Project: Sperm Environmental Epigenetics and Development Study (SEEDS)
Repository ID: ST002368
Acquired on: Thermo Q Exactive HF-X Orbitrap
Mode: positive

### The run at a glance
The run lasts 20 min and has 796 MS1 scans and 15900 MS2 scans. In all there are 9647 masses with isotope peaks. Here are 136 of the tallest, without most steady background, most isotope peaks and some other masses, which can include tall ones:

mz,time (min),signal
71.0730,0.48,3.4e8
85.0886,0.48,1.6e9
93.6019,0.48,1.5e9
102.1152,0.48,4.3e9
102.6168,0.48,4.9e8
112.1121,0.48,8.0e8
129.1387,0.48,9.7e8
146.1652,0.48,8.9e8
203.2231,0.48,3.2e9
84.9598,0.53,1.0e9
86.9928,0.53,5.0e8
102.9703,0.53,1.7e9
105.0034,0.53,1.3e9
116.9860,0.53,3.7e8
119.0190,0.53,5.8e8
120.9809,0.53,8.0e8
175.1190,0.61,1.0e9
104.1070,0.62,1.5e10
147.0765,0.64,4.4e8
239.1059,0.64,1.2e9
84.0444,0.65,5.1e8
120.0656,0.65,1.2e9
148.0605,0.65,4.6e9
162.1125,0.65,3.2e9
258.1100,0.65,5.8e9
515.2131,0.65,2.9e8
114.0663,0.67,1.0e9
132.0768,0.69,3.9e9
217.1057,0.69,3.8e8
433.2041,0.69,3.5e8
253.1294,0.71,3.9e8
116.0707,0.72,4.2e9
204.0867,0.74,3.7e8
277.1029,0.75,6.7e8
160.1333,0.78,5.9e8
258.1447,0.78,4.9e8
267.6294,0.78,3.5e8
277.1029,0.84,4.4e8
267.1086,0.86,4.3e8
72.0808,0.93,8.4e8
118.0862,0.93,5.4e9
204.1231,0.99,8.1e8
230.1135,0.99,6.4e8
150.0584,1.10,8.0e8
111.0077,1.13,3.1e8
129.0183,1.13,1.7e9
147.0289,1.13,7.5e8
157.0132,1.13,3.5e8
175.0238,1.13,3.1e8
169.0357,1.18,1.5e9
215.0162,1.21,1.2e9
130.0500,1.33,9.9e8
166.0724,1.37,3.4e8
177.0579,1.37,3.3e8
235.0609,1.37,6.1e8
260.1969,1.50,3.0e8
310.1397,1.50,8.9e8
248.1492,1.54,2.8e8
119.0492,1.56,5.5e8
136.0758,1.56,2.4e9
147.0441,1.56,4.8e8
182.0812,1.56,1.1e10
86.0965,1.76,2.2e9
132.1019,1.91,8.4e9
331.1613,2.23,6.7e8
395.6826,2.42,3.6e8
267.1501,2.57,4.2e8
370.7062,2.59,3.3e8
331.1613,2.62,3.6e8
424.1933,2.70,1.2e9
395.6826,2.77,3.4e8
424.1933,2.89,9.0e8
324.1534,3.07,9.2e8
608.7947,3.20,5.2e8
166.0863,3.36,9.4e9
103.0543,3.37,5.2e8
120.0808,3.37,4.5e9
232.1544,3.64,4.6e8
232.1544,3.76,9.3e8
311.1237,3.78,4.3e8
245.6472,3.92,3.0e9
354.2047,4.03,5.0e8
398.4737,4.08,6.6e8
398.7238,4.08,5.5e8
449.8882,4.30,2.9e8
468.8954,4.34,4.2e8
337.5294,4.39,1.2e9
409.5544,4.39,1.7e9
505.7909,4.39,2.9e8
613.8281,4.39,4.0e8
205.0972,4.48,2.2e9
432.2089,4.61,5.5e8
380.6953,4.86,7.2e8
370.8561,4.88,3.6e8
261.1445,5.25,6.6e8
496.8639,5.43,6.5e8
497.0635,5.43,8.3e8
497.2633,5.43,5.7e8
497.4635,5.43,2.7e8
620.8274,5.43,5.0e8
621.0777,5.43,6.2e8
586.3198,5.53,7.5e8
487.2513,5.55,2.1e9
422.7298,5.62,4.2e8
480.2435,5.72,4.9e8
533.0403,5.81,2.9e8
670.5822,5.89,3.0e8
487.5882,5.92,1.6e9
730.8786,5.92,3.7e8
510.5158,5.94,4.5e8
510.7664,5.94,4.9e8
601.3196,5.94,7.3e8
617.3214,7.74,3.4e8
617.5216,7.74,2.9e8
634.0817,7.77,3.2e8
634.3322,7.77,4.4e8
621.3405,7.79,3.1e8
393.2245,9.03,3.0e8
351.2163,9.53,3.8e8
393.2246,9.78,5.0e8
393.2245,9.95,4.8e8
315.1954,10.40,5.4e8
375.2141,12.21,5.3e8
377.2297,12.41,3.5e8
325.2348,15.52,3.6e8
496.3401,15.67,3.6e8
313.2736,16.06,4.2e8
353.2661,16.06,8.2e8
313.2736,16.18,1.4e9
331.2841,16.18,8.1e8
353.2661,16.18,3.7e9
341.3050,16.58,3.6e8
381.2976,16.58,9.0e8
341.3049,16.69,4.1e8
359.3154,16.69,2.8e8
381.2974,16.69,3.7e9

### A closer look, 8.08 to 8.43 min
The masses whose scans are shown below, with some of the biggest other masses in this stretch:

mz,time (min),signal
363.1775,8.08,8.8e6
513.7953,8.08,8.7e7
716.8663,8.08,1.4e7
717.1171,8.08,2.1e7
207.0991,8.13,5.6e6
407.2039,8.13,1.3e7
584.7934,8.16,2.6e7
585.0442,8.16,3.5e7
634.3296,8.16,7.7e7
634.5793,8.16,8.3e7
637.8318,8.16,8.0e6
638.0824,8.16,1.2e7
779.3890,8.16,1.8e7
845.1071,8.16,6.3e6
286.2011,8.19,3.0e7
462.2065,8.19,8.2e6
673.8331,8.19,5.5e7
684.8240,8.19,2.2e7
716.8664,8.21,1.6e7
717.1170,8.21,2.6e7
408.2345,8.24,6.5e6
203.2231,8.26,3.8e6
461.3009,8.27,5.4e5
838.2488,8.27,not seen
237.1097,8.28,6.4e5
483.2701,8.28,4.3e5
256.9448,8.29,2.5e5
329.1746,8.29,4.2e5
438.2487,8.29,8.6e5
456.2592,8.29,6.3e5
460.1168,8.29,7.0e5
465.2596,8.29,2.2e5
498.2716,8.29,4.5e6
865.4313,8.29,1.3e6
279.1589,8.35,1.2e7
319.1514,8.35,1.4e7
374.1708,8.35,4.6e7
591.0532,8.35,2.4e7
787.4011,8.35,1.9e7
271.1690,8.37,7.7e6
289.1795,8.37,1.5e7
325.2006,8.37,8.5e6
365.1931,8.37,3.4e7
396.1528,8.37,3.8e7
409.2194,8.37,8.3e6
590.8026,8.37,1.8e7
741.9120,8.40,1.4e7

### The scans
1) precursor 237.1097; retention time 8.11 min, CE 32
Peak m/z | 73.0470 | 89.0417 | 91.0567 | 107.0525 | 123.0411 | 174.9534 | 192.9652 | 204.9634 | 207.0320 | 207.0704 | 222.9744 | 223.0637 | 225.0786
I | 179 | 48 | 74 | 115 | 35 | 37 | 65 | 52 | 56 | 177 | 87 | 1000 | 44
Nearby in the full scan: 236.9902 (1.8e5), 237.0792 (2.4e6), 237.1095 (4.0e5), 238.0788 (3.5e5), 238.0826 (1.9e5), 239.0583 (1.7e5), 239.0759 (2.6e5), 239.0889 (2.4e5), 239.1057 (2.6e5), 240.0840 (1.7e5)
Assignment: Likely siloxane background ion. The spectrum may be mixed.

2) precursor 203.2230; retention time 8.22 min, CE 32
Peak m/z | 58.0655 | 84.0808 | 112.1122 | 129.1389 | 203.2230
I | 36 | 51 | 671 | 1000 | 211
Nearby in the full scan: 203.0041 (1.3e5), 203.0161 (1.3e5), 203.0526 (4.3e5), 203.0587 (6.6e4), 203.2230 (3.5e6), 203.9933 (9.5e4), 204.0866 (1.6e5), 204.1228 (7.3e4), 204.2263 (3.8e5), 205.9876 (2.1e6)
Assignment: Spermine, C10H26N4, [M+H]+, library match (level 2). SMILES NCCCNCCCCNCCCN.
Annotated peaks: 203.2230: C10H27N4+ precursor; 129.1389: C7H17N2+ (piece *CCCCNCCCN); 84.0808: C5H10N+; 58.0655: C3H8N+

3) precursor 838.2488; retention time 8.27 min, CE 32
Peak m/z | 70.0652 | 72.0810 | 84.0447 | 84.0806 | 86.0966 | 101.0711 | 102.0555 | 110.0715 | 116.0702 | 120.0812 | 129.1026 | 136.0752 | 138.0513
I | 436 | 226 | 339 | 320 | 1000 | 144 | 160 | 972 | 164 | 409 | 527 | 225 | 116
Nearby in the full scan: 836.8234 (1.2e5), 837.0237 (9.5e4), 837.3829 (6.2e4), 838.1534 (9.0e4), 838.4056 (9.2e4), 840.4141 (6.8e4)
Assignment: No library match. No formula scored well. Small ions: 129.1026 C6H13N2O+, 120.0812 C8H10N+, 116.0702 C5H10NO2+, 110.0715 C5H8N3+, 102.0555 C4H8NO2+, 101.0711 C4H9N2O+, 86.0966 C5H12N+, 84.0806 C5H10N+, 84.0447 C4H6NO+, 72.0810 C4H10N+, 70.0652 C4H8N+.

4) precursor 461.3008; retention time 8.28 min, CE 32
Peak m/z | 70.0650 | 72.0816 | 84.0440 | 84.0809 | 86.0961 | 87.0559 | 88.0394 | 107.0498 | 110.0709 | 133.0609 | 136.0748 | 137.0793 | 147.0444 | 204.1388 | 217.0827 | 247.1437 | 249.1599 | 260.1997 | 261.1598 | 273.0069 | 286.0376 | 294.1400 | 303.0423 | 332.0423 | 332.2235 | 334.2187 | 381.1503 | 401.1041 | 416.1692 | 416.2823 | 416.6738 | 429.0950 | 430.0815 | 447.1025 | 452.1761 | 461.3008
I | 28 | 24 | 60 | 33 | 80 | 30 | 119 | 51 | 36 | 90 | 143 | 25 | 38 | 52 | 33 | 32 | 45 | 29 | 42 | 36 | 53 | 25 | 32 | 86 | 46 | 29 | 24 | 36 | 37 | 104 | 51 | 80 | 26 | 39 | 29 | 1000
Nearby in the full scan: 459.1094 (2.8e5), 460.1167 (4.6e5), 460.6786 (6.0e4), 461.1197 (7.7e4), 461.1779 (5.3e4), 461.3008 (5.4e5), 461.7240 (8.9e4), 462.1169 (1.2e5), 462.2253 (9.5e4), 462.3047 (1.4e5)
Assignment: Ion formula probably C26H41N2O5+. A better scan would help confirm this.
Annotated peaks: 461.3008: C26H41N2O5+ precursor; 332.2235: C20H30NO3+; 261.1598: C15H21N2O2+; 249.1599: C14H21N2O2+; 247.1437: C14H19N2O2+; 217.0827: C8H13N2O5+; 204.1388: C13H18NO+; 147.0444: C9H7O2+; 136.0748: C8H10NO+; 133.0609: C4H9N2O3+; 107.0498: C7H7O+; 88.0394: C3H6NO2+; 87.0559: C3H7N2O+; 86.0961: C5H12N+; 84.0809: C5H10N+; 84.0440: C4H6NO+; 72.0816: C4H10N+; 70.0650: C4H8N+

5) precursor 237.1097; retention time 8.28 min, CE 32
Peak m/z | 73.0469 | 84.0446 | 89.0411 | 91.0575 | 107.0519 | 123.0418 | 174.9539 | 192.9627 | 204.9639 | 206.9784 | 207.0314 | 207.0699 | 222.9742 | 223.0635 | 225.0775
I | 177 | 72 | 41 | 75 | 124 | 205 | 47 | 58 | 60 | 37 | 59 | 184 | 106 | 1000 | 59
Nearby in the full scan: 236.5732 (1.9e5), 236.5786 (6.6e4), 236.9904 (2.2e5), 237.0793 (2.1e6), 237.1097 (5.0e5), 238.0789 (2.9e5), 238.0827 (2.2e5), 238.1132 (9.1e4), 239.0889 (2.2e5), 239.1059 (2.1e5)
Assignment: Likely siloxane background ion. The spectrum may be mixed.

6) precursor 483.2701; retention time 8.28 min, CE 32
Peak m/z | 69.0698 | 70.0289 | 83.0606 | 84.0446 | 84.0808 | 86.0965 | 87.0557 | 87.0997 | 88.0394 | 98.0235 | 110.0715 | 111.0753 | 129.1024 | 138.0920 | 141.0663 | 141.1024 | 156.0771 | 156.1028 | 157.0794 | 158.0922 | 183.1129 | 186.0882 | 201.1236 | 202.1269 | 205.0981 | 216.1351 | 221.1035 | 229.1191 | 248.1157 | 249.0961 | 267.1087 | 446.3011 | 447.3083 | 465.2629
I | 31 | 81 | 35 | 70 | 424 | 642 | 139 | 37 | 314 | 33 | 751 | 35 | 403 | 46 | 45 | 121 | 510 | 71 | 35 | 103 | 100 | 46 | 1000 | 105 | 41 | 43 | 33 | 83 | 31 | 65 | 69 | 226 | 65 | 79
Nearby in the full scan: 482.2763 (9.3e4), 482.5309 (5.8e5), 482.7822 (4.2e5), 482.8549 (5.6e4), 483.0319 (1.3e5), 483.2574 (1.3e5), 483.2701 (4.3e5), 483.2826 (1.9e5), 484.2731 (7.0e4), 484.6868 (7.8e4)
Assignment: Ion formula probably C24H39N2O8+. Another ion of the same compound would help confirm this. The spectrum may be mixed.
Annotated peaks: 267.1087: C10H19O8+; 229.1191: C10H17N2O4+; 205.0981: C11H13N2O2+; 201.1236: C9H17N2O3+; 183.1129: C9H15N2O2+; 156.1028: C8H14NO2+; 141.1024: C7H13N2O+; 141.0663: C6H9N2O2+; 138.0920: C8H12NO+; 129.1024: C6H13N2O+; 88.0394: C3H6NO2+; 87.0557: C3H7N2O+; 86.0965: C5H12N+; 84.0808: C5H10N+; 84.0446: C4H6NO+; 70.0289: C3H4NO+

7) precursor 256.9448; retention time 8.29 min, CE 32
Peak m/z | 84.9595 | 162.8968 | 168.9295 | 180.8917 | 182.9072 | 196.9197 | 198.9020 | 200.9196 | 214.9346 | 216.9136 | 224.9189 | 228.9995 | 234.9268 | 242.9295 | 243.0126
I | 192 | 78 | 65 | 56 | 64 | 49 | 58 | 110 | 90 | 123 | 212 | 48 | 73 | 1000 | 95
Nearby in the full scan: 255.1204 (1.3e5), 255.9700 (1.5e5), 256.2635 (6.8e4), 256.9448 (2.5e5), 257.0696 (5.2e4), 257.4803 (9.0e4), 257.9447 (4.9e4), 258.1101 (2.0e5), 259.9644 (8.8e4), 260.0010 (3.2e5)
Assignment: Likely inorganic or metal-containing ion.

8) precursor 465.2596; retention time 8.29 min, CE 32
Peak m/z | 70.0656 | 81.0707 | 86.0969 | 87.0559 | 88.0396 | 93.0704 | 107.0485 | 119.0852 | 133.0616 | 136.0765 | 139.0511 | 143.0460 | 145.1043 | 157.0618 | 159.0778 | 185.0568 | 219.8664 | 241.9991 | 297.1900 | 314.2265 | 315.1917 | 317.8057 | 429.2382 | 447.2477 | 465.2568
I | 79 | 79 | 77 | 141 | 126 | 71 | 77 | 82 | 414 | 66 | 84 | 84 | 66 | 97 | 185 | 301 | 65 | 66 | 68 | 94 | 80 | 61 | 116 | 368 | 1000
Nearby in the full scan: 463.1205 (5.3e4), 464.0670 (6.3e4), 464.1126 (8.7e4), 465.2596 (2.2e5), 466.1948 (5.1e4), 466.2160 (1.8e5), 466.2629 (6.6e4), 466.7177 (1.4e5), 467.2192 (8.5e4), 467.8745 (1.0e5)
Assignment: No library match. No formula scored well. Neutral losses: 2 H2O to 429.2382. Small ions: 119.0852 C9H11+, 93.0704 C7H9+, 88.0396 C3H6NO2+, 87.0559 C3H7N2O+, 86.0969 C5H12N+, 70.0656 C4H8N+.

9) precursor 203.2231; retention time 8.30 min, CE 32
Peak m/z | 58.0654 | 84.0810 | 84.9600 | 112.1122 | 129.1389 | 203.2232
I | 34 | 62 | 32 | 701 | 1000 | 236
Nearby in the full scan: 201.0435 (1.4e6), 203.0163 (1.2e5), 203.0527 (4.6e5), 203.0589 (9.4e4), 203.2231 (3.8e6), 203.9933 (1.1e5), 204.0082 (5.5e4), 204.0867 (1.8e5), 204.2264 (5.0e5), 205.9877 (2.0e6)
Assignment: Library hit: Spermine; C10H26N4; [M+H]+; NCCCNCCCCNCCCN.
Annotated peaks: 203.2232: C10H27N4+ precursor; 129.1389: C7H17N2+ (piece *CCCCNCCCN); 84.0810: C5H10N+; 58.0654: C3H8N+

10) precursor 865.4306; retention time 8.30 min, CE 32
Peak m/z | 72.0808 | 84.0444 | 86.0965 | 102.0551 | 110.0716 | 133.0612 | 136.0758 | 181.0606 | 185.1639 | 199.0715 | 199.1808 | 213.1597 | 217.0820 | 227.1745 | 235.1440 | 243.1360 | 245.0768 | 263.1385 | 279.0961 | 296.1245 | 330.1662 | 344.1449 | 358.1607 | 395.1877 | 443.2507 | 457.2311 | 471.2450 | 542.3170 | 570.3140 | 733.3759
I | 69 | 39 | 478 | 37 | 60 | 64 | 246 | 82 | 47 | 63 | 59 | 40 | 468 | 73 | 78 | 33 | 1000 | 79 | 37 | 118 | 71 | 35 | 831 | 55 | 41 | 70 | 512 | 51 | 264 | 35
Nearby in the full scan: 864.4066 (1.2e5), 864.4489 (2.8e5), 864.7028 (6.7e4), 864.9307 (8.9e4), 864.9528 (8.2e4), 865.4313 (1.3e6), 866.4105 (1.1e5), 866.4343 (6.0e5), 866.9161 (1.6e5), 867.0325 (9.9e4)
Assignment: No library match. No formula scored well. Small ions: 136.0758 C8H10NO+, 110.0716 C5H8N3+, 86.0965 C5H12N+, 72.0808 C4H10N+.

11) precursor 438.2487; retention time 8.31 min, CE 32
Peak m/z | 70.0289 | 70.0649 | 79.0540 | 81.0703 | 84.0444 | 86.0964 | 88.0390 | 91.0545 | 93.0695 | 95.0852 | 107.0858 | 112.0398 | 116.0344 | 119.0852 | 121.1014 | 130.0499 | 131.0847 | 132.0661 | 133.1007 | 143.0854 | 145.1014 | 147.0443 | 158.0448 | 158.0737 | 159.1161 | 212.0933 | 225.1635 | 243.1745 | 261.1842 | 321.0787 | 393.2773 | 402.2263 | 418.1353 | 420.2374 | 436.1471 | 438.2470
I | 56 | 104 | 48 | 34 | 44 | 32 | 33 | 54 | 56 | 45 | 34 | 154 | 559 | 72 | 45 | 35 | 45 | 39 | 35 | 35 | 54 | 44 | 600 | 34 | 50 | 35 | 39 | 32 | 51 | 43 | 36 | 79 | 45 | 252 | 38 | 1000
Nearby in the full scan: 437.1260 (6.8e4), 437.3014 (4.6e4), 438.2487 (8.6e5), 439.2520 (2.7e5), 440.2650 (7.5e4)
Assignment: Ion formula probably C23H36NO7+.
Annotated peaks: 438.2470: C23H36NO7+ precursor; 420.2374: C23H34NO6+ (H2O lost); 261.1842: C17H25O2+; 243.1745: C17H23O+; 225.1635: C17H21+; 159.1161: C12H15+; 158.0448: C6H8NO4+; 147.0443: C9H7O2+; 145.1014: C11H13+; 143.0854: C11H11+; 133.1007: C10H13+; 132.0661: C5H10NO3+; 131.0847: C10H11+; 130.0499: C5H8NO3+; 121.1014: C9H13+; 119.0852: C9H11+; 116.0344: C4H6NO3+; 112.0398: C5H6NO2+; 107.0858: C8H11+; 95.0852: C7H11+; 93.0695: C7H9+; 91.0545: C7H7+; 88.0390: C3H6NO2+; 86.0964: C5H12N+; 84.0444: C4H6NO+; 81.0703: C6H9+; 79.0540: C6H7+; 70.0649: C4H8N+; 70.0289: C3H4NO+

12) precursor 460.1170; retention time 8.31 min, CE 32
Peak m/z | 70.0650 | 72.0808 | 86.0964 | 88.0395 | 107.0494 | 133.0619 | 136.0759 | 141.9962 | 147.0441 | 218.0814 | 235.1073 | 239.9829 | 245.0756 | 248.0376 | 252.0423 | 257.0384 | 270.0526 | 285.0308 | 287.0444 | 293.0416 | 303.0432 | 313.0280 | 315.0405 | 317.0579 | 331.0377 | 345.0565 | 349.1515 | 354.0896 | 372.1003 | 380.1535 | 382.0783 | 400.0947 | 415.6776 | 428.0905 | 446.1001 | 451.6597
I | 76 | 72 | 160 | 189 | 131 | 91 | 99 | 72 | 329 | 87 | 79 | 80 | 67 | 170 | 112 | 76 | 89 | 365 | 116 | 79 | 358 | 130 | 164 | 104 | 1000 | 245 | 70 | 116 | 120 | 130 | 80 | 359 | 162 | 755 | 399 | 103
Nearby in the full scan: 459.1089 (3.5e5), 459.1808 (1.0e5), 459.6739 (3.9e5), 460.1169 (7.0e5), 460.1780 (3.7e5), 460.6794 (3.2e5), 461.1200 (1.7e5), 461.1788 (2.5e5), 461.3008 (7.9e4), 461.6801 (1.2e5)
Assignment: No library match. No formula scored well. Neutral losses: CH4O to 428.0905. Small ions: 136.0759 C8H10NO+, 107.0494 C7H7O+, 88.0395 C3H6NO2+, 86.0964 C5H12N+, 72.0808 C4H10N+, 70.0650 C4H8N+. The spectrum may be mixed.

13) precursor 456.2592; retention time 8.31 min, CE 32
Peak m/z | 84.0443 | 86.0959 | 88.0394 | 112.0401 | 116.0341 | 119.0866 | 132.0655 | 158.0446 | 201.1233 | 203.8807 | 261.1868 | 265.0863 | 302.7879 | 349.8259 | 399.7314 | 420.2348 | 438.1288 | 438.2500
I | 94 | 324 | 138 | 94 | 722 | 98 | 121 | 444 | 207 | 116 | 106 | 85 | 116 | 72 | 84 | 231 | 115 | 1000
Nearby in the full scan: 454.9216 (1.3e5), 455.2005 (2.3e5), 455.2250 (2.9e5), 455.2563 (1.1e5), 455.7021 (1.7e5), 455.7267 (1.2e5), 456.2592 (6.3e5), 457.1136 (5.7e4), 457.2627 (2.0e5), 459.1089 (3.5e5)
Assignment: Ion formula C23H38NO8+; adduct and structure open.
Annotated peaks: 438.2500: C23H36NO7+ (H2O lost); 158.0446: C6H8NO4+; 132.0655: C5H10NO3+; 119.0866: C9H11+; 116.0341: C4H6NO3+; 112.0401: C5H6NO2+; 88.0394: C3H6NO2+; 86.0959: C5H12N+; 84.0443: C4H6NO+

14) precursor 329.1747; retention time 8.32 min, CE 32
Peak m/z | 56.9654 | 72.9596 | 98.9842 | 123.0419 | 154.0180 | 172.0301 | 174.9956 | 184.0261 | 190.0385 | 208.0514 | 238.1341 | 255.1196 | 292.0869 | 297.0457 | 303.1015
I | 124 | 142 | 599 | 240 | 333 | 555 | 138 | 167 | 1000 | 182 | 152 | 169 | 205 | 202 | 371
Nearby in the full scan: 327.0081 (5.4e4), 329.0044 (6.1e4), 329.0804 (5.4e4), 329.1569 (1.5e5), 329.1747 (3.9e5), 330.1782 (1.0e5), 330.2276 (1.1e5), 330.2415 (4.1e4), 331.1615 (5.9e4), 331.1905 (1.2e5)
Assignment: Ion formula probably C20H25O4+. A better scan would help confirm this. Much of the strong signal is not assigned to this ion.

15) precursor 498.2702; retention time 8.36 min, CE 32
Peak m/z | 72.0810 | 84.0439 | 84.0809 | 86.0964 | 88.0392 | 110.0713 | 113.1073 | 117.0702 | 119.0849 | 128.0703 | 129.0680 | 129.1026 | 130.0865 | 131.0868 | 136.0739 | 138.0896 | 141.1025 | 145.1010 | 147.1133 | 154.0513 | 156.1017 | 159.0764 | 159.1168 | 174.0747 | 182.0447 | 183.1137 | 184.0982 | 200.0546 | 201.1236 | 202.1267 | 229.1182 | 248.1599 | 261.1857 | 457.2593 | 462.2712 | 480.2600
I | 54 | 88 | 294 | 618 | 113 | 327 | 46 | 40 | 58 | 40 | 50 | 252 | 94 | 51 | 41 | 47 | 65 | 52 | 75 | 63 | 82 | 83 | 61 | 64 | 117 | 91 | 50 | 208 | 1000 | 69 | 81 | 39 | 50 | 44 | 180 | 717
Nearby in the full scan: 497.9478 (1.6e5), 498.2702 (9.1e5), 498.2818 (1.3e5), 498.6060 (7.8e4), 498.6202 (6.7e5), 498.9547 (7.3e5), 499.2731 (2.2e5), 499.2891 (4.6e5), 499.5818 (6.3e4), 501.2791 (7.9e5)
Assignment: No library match. Ranked ion formulas (unconfirmed): C26H36N5O5+, score 0.14. Neutral losses: H2O to 480.2600. Small ions: 159.1168 C12H15+, 159.0764 C6H11N2O3+, 156.1017 C8H14NO2+, 147.1133 C6H15N2O2+, 145.1010 C11H13+, 141.1025 C7H13N2O+, 130.0865 C6H12NO2+, 129.1026 C6H13N2O+, 110.0713 C5H8N3+, 88.0392 C3H6NO2+, 86.0964 C5H12N+, 84.0809 C5H10N+, 84.0439 C4H6NO+, 72.0810 C4H10N+. The spectrum may be mixed.

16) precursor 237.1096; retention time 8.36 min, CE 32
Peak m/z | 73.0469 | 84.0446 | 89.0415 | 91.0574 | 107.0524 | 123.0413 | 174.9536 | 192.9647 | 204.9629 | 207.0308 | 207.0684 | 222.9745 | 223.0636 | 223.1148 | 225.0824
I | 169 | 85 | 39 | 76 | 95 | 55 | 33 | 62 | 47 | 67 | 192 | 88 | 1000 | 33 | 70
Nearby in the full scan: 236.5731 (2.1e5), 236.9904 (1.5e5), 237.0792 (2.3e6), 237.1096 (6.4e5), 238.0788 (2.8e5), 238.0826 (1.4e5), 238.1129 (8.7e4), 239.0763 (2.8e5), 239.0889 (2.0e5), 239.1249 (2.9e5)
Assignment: Likely siloxane background ion. The spectrum may be mixed.

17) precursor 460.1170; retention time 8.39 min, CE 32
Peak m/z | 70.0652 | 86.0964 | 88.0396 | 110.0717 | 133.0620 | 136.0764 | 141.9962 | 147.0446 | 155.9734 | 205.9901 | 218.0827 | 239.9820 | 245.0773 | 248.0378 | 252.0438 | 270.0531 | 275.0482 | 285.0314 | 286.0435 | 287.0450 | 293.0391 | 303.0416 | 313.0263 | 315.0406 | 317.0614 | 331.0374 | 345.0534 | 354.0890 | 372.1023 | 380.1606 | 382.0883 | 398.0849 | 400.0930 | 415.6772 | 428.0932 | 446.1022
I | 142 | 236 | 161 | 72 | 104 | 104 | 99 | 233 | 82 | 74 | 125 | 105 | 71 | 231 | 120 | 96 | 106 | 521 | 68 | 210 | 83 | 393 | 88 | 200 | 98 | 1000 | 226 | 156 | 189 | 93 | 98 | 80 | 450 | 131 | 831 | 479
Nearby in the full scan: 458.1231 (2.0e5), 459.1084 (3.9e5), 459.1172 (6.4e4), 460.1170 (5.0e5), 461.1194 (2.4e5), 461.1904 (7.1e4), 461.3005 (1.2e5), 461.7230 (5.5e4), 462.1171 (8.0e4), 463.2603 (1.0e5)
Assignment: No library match. No formula scored well. Small ions: 136.0764 C8H10NO+, 110.0717 C5H8N3+, 88.0396 C3H6NO2+, 86.0964 C5H12N+, 70.0652 C4H8N+.

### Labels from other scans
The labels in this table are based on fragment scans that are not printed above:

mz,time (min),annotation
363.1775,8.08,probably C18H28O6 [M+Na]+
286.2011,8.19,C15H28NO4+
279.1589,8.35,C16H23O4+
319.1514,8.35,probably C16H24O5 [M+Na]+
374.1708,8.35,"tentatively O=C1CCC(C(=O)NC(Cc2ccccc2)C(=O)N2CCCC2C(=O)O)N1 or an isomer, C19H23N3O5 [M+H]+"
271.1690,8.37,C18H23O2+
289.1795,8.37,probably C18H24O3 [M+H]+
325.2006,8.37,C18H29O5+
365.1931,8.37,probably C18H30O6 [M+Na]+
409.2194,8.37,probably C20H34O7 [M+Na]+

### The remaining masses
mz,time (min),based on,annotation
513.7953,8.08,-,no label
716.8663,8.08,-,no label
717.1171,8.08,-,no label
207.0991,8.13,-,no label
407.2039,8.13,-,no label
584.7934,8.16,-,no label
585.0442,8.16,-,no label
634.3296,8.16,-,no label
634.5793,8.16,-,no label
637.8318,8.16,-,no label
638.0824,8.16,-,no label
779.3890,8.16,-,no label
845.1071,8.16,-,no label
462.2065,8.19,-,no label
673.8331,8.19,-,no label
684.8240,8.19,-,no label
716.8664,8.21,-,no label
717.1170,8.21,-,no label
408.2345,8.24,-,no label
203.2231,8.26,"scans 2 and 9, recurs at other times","putatively Spermine, C10H26N4 [M+H]+ (perhaps background, or a peak's tail)"
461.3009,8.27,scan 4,tentatively C26H41N2O5+
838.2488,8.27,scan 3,no label
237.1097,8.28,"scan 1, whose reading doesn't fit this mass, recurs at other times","no label (perhaps background, or a peak's tail)"
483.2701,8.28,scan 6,tentatively C24H39N2O8+ (the spectrum may be mixed)
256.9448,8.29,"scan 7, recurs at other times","probably an inorganic or metal-containing ion (perhaps background, or a peak's tail)"
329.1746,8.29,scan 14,tentatively C20H25O4+ (the spectrum may be mixed)
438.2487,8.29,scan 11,tentatively C23H36NO7+
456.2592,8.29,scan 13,C23H38NO8+
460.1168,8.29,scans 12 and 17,no label
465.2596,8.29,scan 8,no label
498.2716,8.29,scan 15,no label
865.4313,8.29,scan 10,no label
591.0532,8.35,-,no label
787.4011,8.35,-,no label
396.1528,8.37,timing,probably [M+Na]+ of the molecule that gives 374.1708 (C19H23N3O5)
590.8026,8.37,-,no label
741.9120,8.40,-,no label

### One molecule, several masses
- At 8.35 min, 2 masses probably come from one molecule, tentatively O=C1CCC(C(=O)NC(Cc2ccccc2)C(=O)N2CCCC2C(=O)O)N1 or an isomer (C19H23N3O5): 374.1708 [M+H]+ and 396.1528 [M+Na]+.